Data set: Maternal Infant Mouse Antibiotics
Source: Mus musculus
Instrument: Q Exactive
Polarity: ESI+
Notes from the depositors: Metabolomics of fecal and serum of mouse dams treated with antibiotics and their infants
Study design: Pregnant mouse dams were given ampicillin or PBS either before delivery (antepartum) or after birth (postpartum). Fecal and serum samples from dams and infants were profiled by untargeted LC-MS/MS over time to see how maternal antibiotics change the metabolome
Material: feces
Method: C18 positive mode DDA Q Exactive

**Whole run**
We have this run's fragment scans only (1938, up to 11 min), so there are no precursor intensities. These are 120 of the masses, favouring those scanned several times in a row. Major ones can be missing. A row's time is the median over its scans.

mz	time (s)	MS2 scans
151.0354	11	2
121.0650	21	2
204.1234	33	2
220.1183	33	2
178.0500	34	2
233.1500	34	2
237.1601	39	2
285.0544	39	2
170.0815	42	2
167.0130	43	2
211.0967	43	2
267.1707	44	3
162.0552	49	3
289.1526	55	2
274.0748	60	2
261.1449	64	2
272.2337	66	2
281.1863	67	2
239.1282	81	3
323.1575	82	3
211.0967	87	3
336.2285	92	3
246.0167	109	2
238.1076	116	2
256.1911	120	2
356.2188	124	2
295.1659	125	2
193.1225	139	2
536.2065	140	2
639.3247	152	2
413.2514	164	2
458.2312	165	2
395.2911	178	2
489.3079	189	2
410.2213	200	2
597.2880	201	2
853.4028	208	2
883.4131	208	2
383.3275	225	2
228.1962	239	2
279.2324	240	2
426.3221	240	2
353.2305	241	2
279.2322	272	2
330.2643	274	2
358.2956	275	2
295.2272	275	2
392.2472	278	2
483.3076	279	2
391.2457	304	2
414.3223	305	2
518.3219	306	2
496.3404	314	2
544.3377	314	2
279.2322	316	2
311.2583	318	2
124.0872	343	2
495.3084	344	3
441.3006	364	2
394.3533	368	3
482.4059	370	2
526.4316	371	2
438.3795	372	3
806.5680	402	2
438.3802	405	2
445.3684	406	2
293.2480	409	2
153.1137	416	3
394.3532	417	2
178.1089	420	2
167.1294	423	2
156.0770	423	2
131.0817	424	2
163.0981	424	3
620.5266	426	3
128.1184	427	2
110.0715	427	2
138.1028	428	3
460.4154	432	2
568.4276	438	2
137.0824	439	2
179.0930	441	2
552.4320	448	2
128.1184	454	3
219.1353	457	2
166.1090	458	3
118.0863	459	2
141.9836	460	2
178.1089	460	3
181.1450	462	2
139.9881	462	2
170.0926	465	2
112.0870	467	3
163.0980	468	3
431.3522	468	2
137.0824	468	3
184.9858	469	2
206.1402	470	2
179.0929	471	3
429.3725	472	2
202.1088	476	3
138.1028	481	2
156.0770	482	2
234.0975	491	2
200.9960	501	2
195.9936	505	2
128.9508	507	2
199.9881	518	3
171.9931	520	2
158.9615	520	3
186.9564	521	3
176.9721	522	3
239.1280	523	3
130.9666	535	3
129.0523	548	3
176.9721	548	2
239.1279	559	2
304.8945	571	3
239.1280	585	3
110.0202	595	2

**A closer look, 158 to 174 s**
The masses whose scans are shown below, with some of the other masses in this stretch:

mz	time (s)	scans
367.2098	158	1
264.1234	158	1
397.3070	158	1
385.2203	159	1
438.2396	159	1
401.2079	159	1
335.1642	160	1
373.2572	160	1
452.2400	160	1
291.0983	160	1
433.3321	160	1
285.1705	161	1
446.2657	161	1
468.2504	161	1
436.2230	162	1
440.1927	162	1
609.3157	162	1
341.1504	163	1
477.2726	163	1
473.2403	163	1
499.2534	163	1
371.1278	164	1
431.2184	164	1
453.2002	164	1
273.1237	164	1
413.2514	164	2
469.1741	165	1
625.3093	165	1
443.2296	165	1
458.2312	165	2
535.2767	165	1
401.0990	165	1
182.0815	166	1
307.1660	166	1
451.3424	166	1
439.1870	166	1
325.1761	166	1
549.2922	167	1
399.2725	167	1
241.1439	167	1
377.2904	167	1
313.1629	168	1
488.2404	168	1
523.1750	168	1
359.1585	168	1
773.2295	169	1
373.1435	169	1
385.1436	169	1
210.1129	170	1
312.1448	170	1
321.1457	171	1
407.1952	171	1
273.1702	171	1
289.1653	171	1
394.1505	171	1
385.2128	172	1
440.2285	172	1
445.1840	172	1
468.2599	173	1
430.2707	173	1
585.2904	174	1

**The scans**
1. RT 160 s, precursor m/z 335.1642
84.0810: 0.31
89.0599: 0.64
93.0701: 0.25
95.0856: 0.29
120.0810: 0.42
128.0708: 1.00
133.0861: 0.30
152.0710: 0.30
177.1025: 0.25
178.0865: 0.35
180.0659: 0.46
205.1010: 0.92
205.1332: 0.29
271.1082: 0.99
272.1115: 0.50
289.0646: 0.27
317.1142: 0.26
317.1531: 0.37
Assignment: Neutral losses: H2O to 317.1531. Fragments with one fitting formula: 133.0861 C6H13O3+, 128.0708 C6H10NO2+, 120.0810 C8H10N+, 95.0856 C7H11+, 93.0701 C7H9+, 89.0599 C4H9O2+, 84.0810 C5H10N+. Often a marker: 133.0861 (polyethylene glycol unit), 120.0810 (phenylalanine immonium), 89.0599 (polyethylene glycol unit); isomers are possible. No formula scored well. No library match.

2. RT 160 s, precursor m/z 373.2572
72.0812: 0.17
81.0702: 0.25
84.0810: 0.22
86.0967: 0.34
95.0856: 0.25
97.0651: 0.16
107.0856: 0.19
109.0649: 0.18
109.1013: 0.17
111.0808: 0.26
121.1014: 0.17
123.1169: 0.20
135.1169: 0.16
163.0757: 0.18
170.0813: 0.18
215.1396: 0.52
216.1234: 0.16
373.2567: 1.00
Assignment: Fragments with one fitting formula: 170.0813 C8H12NO3+, 135.1169 C10H15+, 123.1169 C9H15+, 121.1014 C9H13+, 111.0808 C7H11O+, 109.1013 C8H13+, 109.0649 C7H9O+, 107.0856 C8H11+, 97.0651 C6H9O+, 95.0856 C7H11+, 86.0967 C5H12N+, 84.0810 C5H10N+, 81.0702 C6H9+, 72.0812 C4H10N+. Often a marker: 86.0967 (leucine or isoleucine immonium), 84.0810 (lysine or pipecolate immonium); isomers are possible. No formula scored well. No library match.

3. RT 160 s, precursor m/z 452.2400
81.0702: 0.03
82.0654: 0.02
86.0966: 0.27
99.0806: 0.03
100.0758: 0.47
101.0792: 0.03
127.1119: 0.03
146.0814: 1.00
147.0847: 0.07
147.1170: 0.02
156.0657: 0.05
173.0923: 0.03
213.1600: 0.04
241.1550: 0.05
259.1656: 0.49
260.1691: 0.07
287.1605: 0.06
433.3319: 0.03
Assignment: Likely formula C22H33N3O7 ([M+H]+, ion C22H34N3O7+). Estimated probability 0.90. Class: Carboxylic acids and derivatives.
Peak formulas, by exact mass: 86.0966 = C5H12N+; 100.0758 = C5H10NO+; 146.0814 = C6H12NO3+; 156.0657 = C7H10NO3+; 213.1600 = C11H21N2O2+; 241.1550 = C12H21N2O3+; 259.1656 = C12H23N2O4+; 287.1605 = C13H23N2O5+

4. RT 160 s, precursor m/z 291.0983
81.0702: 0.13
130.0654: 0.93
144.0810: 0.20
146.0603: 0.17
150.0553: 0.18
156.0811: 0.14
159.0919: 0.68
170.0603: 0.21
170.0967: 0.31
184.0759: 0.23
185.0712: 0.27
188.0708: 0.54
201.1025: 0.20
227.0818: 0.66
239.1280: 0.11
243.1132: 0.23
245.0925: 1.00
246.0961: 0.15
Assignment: [M+H]+ of C14H14N2O5; best candidate, uncertain: Malonyltryptophan, O=C(O)CC(=O)NC(Cc1c[nH]c2ccccc12)C(=O)O. Estimated probability 0.64. Class: Carboxylic acids and derivatives.
Possible structures for C14H14N2O5 [M+H]+ (probability): Malonyltryptophan, O=C(O)CC(=O)NC(Cc1c[nH]c2ccccc12)C(=O)O (64%); none of these (36%)
Peak formulas, by exact mass: 81.0702 = C6H9+; 130.0654 = C9H8N+; 144.0810 = C10H10N+; 146.0603 = C9H8NO+; 150.0553 = C8H8NO2+; 156.0811 = C11H10N+; 159.0919 = C10H11N2+; 170.0603 = C11H8NO+; 170.0967 = C12H12N+; 184.0759 = C12H10NO+; 185.0712 = C11H9N2O+; 188.0708 = C11H10NO2+; 201.1025 = C12H13N2O+; 227.0818 = C13H11N2O2+; 245.0925 = C13H13N2O3+

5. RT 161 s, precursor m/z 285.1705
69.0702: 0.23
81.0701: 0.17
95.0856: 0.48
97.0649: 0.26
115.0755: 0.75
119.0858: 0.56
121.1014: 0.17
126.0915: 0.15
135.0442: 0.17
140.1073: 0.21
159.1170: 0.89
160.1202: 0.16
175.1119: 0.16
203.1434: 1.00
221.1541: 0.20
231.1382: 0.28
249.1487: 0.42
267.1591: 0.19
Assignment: Neutral losses: H2O to 267.1591, 2 H2O to 249.1487, 3 H2O to 231.1382, CH2O2 + H2O to 221.1541. Fragments with one fitting formula: 140.1073 C8H14NO+, 126.0915 C7H12NO+, 121.1014 C9H13+, 119.0858 C9H11+, 115.0755 C6H11O2+, 97.0649 C6H9O+, 95.0856 C7H11+, 81.0701 C6H9+, 69.0702 C5H9+. No formula scored well. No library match.

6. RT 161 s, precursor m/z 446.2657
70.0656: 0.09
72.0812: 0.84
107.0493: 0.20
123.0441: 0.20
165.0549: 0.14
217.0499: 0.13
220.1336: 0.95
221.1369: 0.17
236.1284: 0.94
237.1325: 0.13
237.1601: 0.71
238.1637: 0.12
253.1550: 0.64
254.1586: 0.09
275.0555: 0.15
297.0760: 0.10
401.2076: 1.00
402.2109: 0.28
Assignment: Ion formula probably C24H36N3O5+. Estimated probability 0.83.
Peak formulas, by exact mass: 70.0656 = C4H8N+; 72.0812 = C4H10N+; 107.0493 = C7H7O+; 123.0441 = C7H7O2+; 165.0549 = C9H9O3+; 217.0499 = C12H9O4+; 220.1336 = C13H18NO2+; 236.1284 = C13H18NO3+; 237.1601 = C13H21N2O2+; 253.1550 = C13H21N2O3+; 401.2076 = C22H29N2O5+

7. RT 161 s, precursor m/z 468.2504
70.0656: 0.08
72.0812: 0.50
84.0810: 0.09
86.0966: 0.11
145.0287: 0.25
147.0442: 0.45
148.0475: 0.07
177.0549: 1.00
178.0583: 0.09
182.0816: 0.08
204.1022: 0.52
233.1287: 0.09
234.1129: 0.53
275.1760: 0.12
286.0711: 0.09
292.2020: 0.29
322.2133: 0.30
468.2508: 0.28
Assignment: Likely formula C26H33N3O5 ([M+H]+, ion C26H34N3O5+). Estimated probability 0.92.
Possible structures for C26H33N3O5 [M+H]+ (probability): COc1cc(C=CC(=O)N(CCCCN)CCCNC(=O)C=Cc2ccc(O)cc2)ccc1O (6%); COc1cc(C=CC(=O)NCCCN(CCCCN)C(=O)C=Cc2ccc(O)cc2)ccc1O (5%); COc1cc(C=CC(=O)N(CCCN)CCCCNC(=O)C=Cc2ccc(O)cc2)ccc1O (4%); COc1cc(C=CC(=O)NCCCNCCCCNC(=O)C=Cc2ccc(O)cc2)ccc1O (4%); none of these (81%)
Peak formulas, by exact mass: 70.0656 = C4H8N+; 72.0812 = C4H10N+; 84.0810 = C5H10N+; 86.0966 = C5H12N+; 145.0287 = C9H5O2+; 147.0442 = C9H7O2+; 177.0549 = C10H9O3+; 182.0816 = C9H12NO3+; 204.1022 = C12H14NO2+; 233.1287 = C13H17N2O2+; 234.1129 = C13H16NO3+; 275.1760 = C16H23N2O2+; 286.0711 = C15H12NO5+; 292.2020 = C16H26N3O2+; 322.2133 = C17H28N3O3+; 468.2508 = C26H34N3O5+ (precursor)

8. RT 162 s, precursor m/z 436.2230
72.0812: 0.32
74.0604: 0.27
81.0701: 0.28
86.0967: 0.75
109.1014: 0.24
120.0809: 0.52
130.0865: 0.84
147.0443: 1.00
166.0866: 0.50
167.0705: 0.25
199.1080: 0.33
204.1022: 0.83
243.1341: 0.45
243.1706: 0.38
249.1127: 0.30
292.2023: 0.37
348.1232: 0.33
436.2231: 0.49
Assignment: Ion formula probably C25H30N3O4+. A better scan would help confirm this. Estimated probability 0.75.
Peak formulas, by exact mass: 72.0812 = C4H10N+; 74.0604 = C3H8NO+; 81.0701 = C6H9+; 86.0967 = C5H12N+; 109.1014 = C8H13+; 120.0809 = C8H10N+; 130.0865 = C6H12NO2+; 147.0443 = C9H7O2+; 166.0866 = C9H12NO2+; 167.0705 = C9H11O3+; 199.1080 = C9H15N2O3+; 204.1022 = C12H14NO2+; 243.1341 = C11H19N2O4+; 243.1706 = C12H23N2O3+; 249.1127 = C14H17O4+; 348.1232 = C21H18NO4+; 436.2231 = C25H30N3O4+ (precursor)

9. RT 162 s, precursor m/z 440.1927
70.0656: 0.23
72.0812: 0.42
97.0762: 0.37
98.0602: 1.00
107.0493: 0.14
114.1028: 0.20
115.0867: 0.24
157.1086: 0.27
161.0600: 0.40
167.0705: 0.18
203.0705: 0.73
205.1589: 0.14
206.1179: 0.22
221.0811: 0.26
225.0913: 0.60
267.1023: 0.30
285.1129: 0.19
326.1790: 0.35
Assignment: Composition C21H30NO9+; not identified further. A better scan would help confirm this. Estimated probability 0.93.
Peak formulas, by exact mass: 107.0493 = C7H7O+; 161.0600 = C10H9O2+; 167.0705 = C9H11O3+; 203.0705 = C12H11O3+; 205.1589 = C14H21O+; 206.1179 = C12H16NO2+; 221.0811 = C12H13O4+; 225.0913 = C15H13O2+

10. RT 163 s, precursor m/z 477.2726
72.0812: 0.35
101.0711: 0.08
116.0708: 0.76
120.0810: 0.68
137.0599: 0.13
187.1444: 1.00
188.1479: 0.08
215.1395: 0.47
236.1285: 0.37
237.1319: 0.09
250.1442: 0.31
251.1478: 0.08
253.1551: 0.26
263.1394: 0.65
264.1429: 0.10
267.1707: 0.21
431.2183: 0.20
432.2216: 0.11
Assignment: Likely formula C24H36N4O6 ([M+H]+, ion C24H37N4O6+). Estimated probability 0.97.
Possible structures for C24H36N4O6 [M+H]+ (probability): CCC(C)C(NC(=O)C(N)C(C)O)C(=O)NC(Cc1ccccc1)C(=O)N1CCCC1C(=O)O (in silico) (13%); CC(C)CC(NC(=O)C(N)C(C)O)C(=O)NC(Cc1ccccc1)C(=O)N1CCCC1C(=O)O (in silico) (3%); none of these (84%)
Peak formulas, by exact mass: 72.0812 = C4H10N+; 101.0711 = C4H9N2O+; 116.0708 = C5H10NO2+; 120.0810 = C8H10N+; 137.0599 = C8H9O2+; 187.1444 = C9H19N2O2+; 215.1395 = C10H19N2O3+; 236.1285 = C13H18NO3+; 250.1442 = C14H20NO3+; 253.1551 = C13H21N2O3+; 263.1394 = C14H19N2O3+; 267.1707 = C14H23N2O3+; 431.2183 = C23H31N2O6+

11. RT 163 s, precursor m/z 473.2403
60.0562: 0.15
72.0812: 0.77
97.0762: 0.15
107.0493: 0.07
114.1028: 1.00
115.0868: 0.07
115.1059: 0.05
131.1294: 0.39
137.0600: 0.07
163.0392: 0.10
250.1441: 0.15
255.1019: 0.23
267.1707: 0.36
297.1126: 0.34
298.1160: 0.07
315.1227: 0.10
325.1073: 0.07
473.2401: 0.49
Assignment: Likely formula C24H32N4O6 ([M+H]+, ion C24H33N4O6+). Estimated probability 0.92.
Peak formulas, by exact mass: 72.0812 = C4H10N+; 97.0762 = C5H9N2+; 107.0493 = C7H7O+; 114.1028 = C5H12N3+; 115.0868 = C5H11N2O+; 131.1294 = C5H15N4+; 137.0600 = C8H9O2+; 163.0392 = C9H7O3+; 250.1441 = C14H20NO3+; 255.1019 = C16H15O3+; 267.1707 = C14H23N2O3+; 297.1126 = C18H17O4+; 315.1227 = C18H19O5+; 325.1073 = C19H17O5+; 473.2401 = C24H33N4O6+ (precursor)

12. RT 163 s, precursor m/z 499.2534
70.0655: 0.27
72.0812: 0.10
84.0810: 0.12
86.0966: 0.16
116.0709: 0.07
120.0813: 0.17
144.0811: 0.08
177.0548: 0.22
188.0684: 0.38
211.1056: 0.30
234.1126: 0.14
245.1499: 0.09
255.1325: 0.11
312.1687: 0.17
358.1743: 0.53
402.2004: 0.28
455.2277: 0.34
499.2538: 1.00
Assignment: Appears at about the same time as scan 10, and together they fit one molecule, C24H36N4O6, as [M+H]+ there and [M+Na]+ here. The ion is then C24H36N4NaO6+.
Possible structures for C24H36N4O6 [M+Na]+ (probability): CCC(C)C(NC(=O)C(N)C(C)O)C(=O)NC(Cc1ccccc1)C(=O)N1CCCC1C(=O)O (in silico) (9%); CC(C)CC(NC(=O)C(N)C(C)O)C(=O)NC(Cc1ccccc1)C(=O)N1CCCC1C(=O)O (in silico) (5%); none of these (86%)
Peak formulas, by exact mass: 70.0655 = C4H8N+; 72.0812 = C4H10N+; 84.0810 = C5H10N+; 86.0966 = C5H12N+; 116.0709 = C5H10NO2+; 120.0813 = C8H10N+; 144.0811 = C10H10N+; 177.0548 = C10H9O3+; 188.0684 = C9H11NNaO2+; 211.1056 = C8H16N2NaO3+; 234.1126 = C13H16NO3+; 245.1499 = C11H21N2O4+; 255.1325 = C10H20N2NaO4+; 312.1687 = C16H23N3NaO2+; 358.1743 = C17H25N3NaO4+; 402.2004 = C19H29N3NaO5+; 455.2277 = C22H32N4NaO5+; 499.2538 = C24H36N4NaO6+ (precursor)

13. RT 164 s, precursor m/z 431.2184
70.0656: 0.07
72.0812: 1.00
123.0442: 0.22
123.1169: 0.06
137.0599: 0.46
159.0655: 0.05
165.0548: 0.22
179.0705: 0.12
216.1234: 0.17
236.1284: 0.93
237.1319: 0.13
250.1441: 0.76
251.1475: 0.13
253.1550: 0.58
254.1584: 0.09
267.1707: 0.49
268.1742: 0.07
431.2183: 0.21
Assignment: Likely formula C23H30N2O6 ([M+H]+, ion C23H31N2O6+). Estimated probability 0.98. Class: Phenols.
Possible structures for C23H30N2O6 [M+H]+ (probability): COc1cc(CCC(=O)NCCCCNC(=O)CCc2ccc(O)c(O)c2)ccc1O (in silico) (20%); COc1ccc(CCC(=O)NCCCCNC(=O)CCc2ccc(O)c(O)c2)cc1O (in silico) (3%); none of these (77%)
Peak formulas, by exact mass: 70.0656 = C4H8N+; 72.0812 = C4H10N+; 123.0442 = C7H7O2+; 123.1169 = C9H15+; 137.0599 = C8H9O2+; 159.0655 = C7H11O4+; 165.0548 = C9H9O3+; 179.0705 = C10H11O3+; 216.1234 = C10H18NO4+; 236.1284 = C13H18NO3+; 250.1441 = C14H20NO3+; 253.1550 = C13H21N2O3+; 267.1707 = C14H23N2O3+; 431.2183 = C23H31N2O6+ (precursor)

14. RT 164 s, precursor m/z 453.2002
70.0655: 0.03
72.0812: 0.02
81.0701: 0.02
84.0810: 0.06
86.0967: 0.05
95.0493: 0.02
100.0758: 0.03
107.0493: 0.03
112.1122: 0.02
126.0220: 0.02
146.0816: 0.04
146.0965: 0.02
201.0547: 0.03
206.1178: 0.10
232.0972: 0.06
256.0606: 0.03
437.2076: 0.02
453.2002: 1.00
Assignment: Appears at about the same time as scan 13, and together they fit one molecule, C23H30N2O6, as [M+H]+ there and [M+Na]+ here. So this ion is probably C23H30N2NaO6+.
Peak formulas, by exact mass: 70.0655 = C4H8N+; 72.0812 = C4H10N+; 81.0701 = C6H9+; 84.0810 = C5H10N+; 86.0967 = C5H12N+; 95.0493 = C6H7O+; 100.0758 = C5H10NO+; 107.0493 = C7H7O+; 112.1122 = C7H14N+; 146.0816 = C6H12NO3+; 146.0965 = C10H12N+; 201.0547 = C12H9O3+; 206.1178 = C12H16NO2+; 232.0972 = C13H14NO3+; 256.0606 = C14H10NO4+; 453.2002 = C23H30N2NaO6+ (precursor)

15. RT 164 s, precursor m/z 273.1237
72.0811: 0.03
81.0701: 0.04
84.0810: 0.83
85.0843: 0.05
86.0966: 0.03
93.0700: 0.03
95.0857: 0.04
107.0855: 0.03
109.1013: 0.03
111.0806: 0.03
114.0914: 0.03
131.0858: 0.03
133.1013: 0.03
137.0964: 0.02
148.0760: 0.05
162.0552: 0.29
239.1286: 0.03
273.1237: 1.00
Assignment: Likely formula C15H16N2O3 ([M+H]+, ion C15H17N2O3+). Estimated probability 0.94.
Peak formulas, by exact mass: 81.0701 = C6H9+; 84.0810 = C5H10N+; 95.0857 = C7H11+; 109.1013 = C8H13+; 148.0760 = C9H10NO+; 162.0552 = C9H8NO2+; 273.1237 = C15H17N2O3+ (precursor)

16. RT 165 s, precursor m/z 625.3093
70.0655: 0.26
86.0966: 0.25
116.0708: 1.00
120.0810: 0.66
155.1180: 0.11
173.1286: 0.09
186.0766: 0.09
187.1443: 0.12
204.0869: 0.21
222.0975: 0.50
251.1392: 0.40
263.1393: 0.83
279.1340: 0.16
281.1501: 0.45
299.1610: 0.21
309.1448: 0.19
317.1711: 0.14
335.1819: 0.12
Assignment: Likely formula C29H44N4O11 ([M+H]+, ion C29H45N4O11+). Estimated probability 0.93.
Possible structures for C29H44N4O11 [M+H]+ (probability): CCC(C)C(NC(=O)C(CO)NCC(=O)C(O)C(O)C(O)CO)C(=O)NC(Cc1ccccc1)C(=O)N1CCCC1C(=O)O (in silico) (7%); CC(C)CC(NC(=O)C(CO)NCC(=O)C(O)C(O)C(O)CO)C(=O)NC(Cc1ccccc1)C(=O)N1CCCC1C(=O)O (in silico) (5%); none of these (88%)
Peak formulas, by exact mass: 70.0655 = C4H8N+; 86.0966 = C5H12N+; 116.0708 = C5H10NO2+; 120.0810 = C8H10N+; 155.1180 = C8H15N2O+; 173.1286 = C8H17N2O2+; 186.0766 = C8H12NO4+; 187.1443 = C9H19N2O2+; 204.0869 = C8H14NO5+; 222.0975 = C8H16NO6+; 251.1392 = C13H19N2O3+; 263.1393 = C14H19N2O3+; 279.1340 = C14H19N2O4+; 281.1501 = C14H21N2O4+; 299.1610 = C14H23N2O5+; 309.1448 = C15H21N2O5+; 317.1711 = C14H25N2O6+; 335.1819 = C14H27N2O7+

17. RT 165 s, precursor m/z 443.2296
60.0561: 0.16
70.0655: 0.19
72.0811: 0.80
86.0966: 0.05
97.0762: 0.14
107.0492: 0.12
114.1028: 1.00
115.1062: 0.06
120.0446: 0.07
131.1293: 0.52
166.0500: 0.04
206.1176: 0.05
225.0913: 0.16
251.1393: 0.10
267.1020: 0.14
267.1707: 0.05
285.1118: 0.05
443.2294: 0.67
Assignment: Likely formula C23H30N4O5 ([M+H]+, ion C23H31N4O5+). Estimated probability 0.97.
Peak formulas, by exact mass: 70.0655 = C4H8N+; 72.0811 = C4H10N+; 86.0966 = C5H12N+; 97.0762 = C5H9N2+; 107.0492 = C7H7O+; 114.1028 = C5H12N3+; 120.0446 = C7H6NO+; 131.1293 = C5H15N4+; 166.0500 = C8H8NO3+; 206.1176 = C12H16NO2+; 225.0913 = C15H13O2+; 251.1393 = C13H19N2O3+; 267.1020 = C17H15O3+; 267.1707 = C14H23N2O3+; 285.1118 = C17H17O4+; 443.2294 = C23H31N4O5+ (precursor)

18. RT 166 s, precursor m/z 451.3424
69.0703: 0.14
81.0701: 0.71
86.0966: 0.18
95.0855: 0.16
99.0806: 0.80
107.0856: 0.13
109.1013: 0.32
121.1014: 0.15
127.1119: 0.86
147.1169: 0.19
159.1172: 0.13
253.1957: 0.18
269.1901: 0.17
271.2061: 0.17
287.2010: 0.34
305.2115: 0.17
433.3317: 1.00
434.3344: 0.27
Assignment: Formula only (level 4): ion C27H47O5+; adduct uncertain.
Peak formulas, by exact mass: 69.0703 = C5H9+; 81.0701 = C6H9+; 95.0855 = C7H11+; 99.0806 = C6H11O+; 107.0856 = C8H11+; 109.1013 = C8H13+; 121.1014 = C9H13+; 127.1119 = C8H15O+; 147.1169 = C11H15+; 159.1172 = C12H15+; 305.2115 = C19H29O3+; 433.3317 = C27H45O4+

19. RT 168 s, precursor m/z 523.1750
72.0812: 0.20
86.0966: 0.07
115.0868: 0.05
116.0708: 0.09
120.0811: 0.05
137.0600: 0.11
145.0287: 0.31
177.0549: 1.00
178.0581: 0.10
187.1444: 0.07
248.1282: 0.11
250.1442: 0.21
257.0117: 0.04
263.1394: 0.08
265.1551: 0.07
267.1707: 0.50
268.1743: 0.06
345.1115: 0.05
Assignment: Likely formula C24H30N2O9S ([M+H]+, ion C24H31N2O9S+). Estimated probability 0.94.
Possible structures for C24H30N2O9S [M+H]+ (probability): COc1cc(CCC(=O)NCCCCNC(=O)C=Cc2ccc(OS(=O)(=O)O)c(OC)c2)ccc1O (in silico) (18%); none of these (82%)
Peak formulas, by exact mass: 72.0812 = C4H10N+; 86.0966 = C5H12N+; 115.0868 = C5H11N2O+; 116.0708 = C5H10NO2+; 120.0811 = C8H10N+; 137.0600 = C8H9O2+; 145.0287 = C9H5O2+; 177.0549 = C10H9O3+; 187.1444 = C9H19N2O2+; 248.1282 = C14H18NO3+; 250.1442 = C14H20NO3+; 257.0117 = C10H9O6S+; 263.1394 = C14H19N2O3+; 265.1551 = C14H21N2O3+; 267.1707 = C14H23N2O3+; 345.1115 = C14H21N2O6S+

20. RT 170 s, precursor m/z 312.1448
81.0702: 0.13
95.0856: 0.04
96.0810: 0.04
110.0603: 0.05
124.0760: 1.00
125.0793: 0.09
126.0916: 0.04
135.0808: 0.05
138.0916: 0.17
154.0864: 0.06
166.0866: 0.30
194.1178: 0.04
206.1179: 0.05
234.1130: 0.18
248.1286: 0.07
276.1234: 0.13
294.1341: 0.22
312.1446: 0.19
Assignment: Composition C15H22NO6+; not identified further. Estimated probability 0.99.
Peak formulas, by exact mass: 81.0702 = C6H9+; 110.0603 = C6H8NO+; 124.0760 = C7H10NO+; 135.0808 = C9H11O+; 138.0916 = C8H12NO+; 154.0864 = C8H12NO2+; 166.0866 = C9H12NO2+; 194.1178 = C11H16NO2+; 206.1179 = C12H16NO2+; 234.1130 = C13H16NO3+; 248.1286 = C14H18NO3+; 276.1234 = C15H18NO4+; 294.1341 = C15H20NO5+; 312.1446 = C15H22NO6+ (precursor)

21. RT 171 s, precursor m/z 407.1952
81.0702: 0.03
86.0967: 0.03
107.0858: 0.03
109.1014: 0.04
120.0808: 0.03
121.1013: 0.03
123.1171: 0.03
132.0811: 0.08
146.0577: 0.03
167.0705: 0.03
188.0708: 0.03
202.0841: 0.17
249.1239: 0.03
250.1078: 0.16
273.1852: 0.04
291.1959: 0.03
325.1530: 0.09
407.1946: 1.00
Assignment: Likely formula C22H28N2O4 ([M+Na]+, ion C22H28N2NaO4+). Another ion of the same compound would help confirm this. Estimated probability 0.90.
Peak formulas, by exact mass: 81.0702 = C6H9+; 86.0967 = C5H12N+; 107.0858 = C8H11+; 109.1014 = C8H13+; 120.0808 = C8H10N+; 121.1013 = C9H13+; 123.1171 = C9H15+; 132.0811 = C9H10N+; 146.0577 = C7H9NNaO+; 167.0705 = C9H11O3+; 188.0708 = C11H10NO2+; 202.0841 = C10H13NNaO2+; 249.1239 = C13H17N2O3+; 250.1078 = C13H16NO4+; 273.1852 = C18H25O2+; 291.1959 = C18H27O3+; 325.1530 = C17H22N2NaO3+; 407.1946 = C22H28N2NaO4+ (precursor)

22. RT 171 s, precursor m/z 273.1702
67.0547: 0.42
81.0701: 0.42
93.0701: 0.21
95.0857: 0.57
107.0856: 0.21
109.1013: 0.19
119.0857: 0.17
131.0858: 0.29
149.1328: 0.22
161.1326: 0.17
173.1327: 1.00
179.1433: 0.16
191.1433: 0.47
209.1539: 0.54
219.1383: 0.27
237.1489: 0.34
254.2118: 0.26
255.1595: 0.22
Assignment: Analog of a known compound (O=C(O)CCCCCCCCCCC(=O)CCCCC(=O)O); mass difference -42.0470, -C3H6. That gives C14H24O5 ([M+H]+). The link is tentative.
Peak formulas, by exact mass: 67.0547 = C5H7+; 81.0701 = C6H9+; 93.0701 = C7H9+; 95.0857 = C7H11+; 107.0856 = C8H11+; 109.1013 = C8H13+; 119.0857 = C9H11+; 131.0858 = C10H11+; 149.1328 = C11H17+; 173.1327 = C13H17+; 191.1433 = C13H19O+; 209.1539 = C13H21O2+; 219.1383 = C14H19O2+; 237.1489 = C14H21O3+; 255.1595 = C14H23O4+

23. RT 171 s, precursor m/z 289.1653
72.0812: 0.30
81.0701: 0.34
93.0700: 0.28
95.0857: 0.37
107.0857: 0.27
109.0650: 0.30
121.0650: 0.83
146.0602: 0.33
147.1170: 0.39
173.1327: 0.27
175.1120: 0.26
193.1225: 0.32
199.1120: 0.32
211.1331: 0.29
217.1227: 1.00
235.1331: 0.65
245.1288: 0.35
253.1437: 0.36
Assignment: Likely formula C14H24O6 ([M+H]+, ion C14H25O6+). Estimated probability 0.96.
Possible structures for C14H24O6 [M+H]+ (probability): 3,10-dihydroxy-4,9-dimethyldodec-6-enedioic acid, CC(CC=CCC(C)C(O)CC(=O)O)C(O)CC(=O)O (30%); none of these (70%)
Peak formulas, by exact mass: 81.0701 = C6H9+; 93.0700 = C7H9+; 95.0857 = C7H11+; 107.0857 = C8H11+; 109.0650 = C7H9O+; 121.0650 = C8H9O+; 147.1170 = C11H15+; 173.1327 = C13H17+; 175.1120 = C12H15O+; 193.1225 = C12H17O2+; 199.1120 = C14H15O+; 211.1331 = C12H19O3+; 217.1227 = C14H17O2+; 235.1331 = C14H19O3+; 253.1437 = C14H21O4+

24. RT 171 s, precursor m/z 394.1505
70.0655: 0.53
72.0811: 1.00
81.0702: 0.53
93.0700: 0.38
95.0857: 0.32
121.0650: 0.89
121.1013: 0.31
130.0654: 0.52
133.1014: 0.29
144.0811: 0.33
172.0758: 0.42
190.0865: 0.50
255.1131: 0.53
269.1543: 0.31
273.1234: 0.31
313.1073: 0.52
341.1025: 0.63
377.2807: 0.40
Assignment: Composition C19H24NO8+; not identified further. Estimated probability 0.96.
Peak formulas, by exact mass: 81.0702 = C6H9+; 93.0700 = C7H9+; 95.0857 = C7H11+; 121.0650 = C8H9O+; 121.1013 = C9H13+; 133.1014 = C10H13+; 172.0758 = C11H10NO+; 190.0865 = C11H12NO2+; 269.1543 = C18H21O2+; 313.1073 = C18H17O5+; 341.1025 = C19H17O6+

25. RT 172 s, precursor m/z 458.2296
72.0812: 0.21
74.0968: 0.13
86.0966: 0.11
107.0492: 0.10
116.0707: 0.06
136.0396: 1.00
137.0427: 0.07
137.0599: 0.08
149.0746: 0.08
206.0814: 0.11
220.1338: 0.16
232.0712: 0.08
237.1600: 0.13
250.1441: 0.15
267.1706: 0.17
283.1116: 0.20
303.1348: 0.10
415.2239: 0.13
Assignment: Neutral losses: HNCO to 415.2239. Fragments with one fitting formula: 137.0599 C8H9O2+, 116.0707 C5H10NO2+, 107.0492 C7H7O+, 86.0966 C5H12N+, 74.0968 C4H12N+, 72.0812 C4H10N+. Ranked ion formulas (unconfirmed): C24H32N3O6+ 0.39. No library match.

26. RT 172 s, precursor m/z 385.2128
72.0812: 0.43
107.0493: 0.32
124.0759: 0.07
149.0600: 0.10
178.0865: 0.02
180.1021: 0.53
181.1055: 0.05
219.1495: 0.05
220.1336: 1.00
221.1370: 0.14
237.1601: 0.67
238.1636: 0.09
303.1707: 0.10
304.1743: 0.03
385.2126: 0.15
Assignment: Comes out with scan 21, and together they fit one molecule, C22H28N2O4, as [M+Na]+ there and [M+H]+ here. So this ion is probably C22H29N2O4+.
Peak formulas, by exact mass: 72.0812 = C4H10N+; 107.0493 = C7H7O+; 124.0759 = C7H10NO+; 149.0600 = C9H9O2+; 180.1021 = C10H14NO2+; 219.1495 = C13H19N2O+; 220.1336 = C13H18NO2+; 237.1601 = C13H21N2O2+; 303.1707 = C17H23N2O3+; 385.2126 = C22H29N2O4+ (precursor)

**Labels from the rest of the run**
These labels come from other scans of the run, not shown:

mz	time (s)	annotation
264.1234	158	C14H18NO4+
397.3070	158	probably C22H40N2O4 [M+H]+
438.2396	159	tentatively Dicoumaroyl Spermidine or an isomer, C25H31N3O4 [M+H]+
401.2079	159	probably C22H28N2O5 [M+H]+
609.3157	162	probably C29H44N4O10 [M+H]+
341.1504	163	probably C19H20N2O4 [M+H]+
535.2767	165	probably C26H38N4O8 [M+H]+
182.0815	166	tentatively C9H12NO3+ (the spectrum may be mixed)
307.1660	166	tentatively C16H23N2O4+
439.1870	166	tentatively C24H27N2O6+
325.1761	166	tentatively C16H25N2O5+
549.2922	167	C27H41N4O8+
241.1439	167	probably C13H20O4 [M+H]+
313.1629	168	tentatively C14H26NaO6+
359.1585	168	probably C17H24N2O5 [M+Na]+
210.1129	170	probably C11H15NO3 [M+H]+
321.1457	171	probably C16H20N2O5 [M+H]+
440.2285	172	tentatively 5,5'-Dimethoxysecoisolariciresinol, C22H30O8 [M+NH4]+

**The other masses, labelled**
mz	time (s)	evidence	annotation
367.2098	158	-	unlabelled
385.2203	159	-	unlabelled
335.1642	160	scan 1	unlabelled
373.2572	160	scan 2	unlabelled
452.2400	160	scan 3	probably C22H33N3O7 [M+H]+
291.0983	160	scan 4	tentatively Malonyltryptophan, C14H14N2O5 [M+H]+
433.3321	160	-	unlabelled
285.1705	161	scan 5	unlabelled
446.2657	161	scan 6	tentatively C24H36N3O5+
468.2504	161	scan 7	probably C26H33N3O5 [M+H]+
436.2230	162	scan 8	tentatively C25H30N3O4+
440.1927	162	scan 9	probably C21H30NO9+
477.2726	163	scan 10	probably C24H36N4O6 [M+H]+
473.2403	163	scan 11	probably C24H32N4O6 [M+H]+
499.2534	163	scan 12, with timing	probably [M+Na]+ of the molecule that gives 477.2726 (C24H36N4O6)
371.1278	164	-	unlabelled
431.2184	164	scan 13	probably C23H30N2O6 [M+H]+
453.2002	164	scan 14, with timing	probably [M+Na]+ of the molecule that gives 431.2184 (C23H30N2O6)
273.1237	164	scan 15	probably C15H16N2O3 [M+H]+
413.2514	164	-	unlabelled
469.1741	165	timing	probably [M+K]+ of the molecule that gives 431.2184 (C23H30N2O6)
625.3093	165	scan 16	probably C29H44N4O11 [M+H]+
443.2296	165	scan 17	probably C23H30N4O5 [M+H]+
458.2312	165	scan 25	unlabelled
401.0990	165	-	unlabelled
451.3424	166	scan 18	C27H47O5+
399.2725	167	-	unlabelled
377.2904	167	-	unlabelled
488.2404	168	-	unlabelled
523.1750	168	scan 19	probably C24H30N2O9S [M+H]+
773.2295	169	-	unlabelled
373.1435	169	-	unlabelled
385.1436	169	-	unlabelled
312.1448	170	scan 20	C15H22NO6+
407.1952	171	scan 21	probably C22H28N2O4 [M+Na]+
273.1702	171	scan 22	probably C14H24O5 [M+H]+
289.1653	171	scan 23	probably C14H24O6 [M+H]+
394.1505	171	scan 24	C19H24NO8+
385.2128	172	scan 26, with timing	probably [M+H]+ of the molecule that gives 407.1952 (C22H28N2O4)
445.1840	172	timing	probably [M+Na]+ of the molecule that gives 440.2285 (tentatively 5,5'-Dimethoxysecoisolariciresinol)
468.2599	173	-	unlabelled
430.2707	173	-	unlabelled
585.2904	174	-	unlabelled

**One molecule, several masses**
- At 163 s, 2 masses probably come from one molecule, C24H36N4O6: 477.2726 [M+H]+ and 499.2534 [M+Na]+.
- At 164 s, 3 masses probably come from one molecule, C23H30N2O6: 431.2184 [M+H]+, 453.2002 [M+Na]+ and 469.1741 [M+K]+.
- At 171 s, 2 masses probably come from one molecule, C22H28N2O4: 407.1952 [M+Na]+ and 385.2128 [M+H]+.
- At 172 s, 2 masses probably come from one molecule, tentatively 5,5'-Dimethoxysecoisolariciresinol (C22H30O8): 440.2285 [M+NH4]+ and 445.1840 [M+Na]+.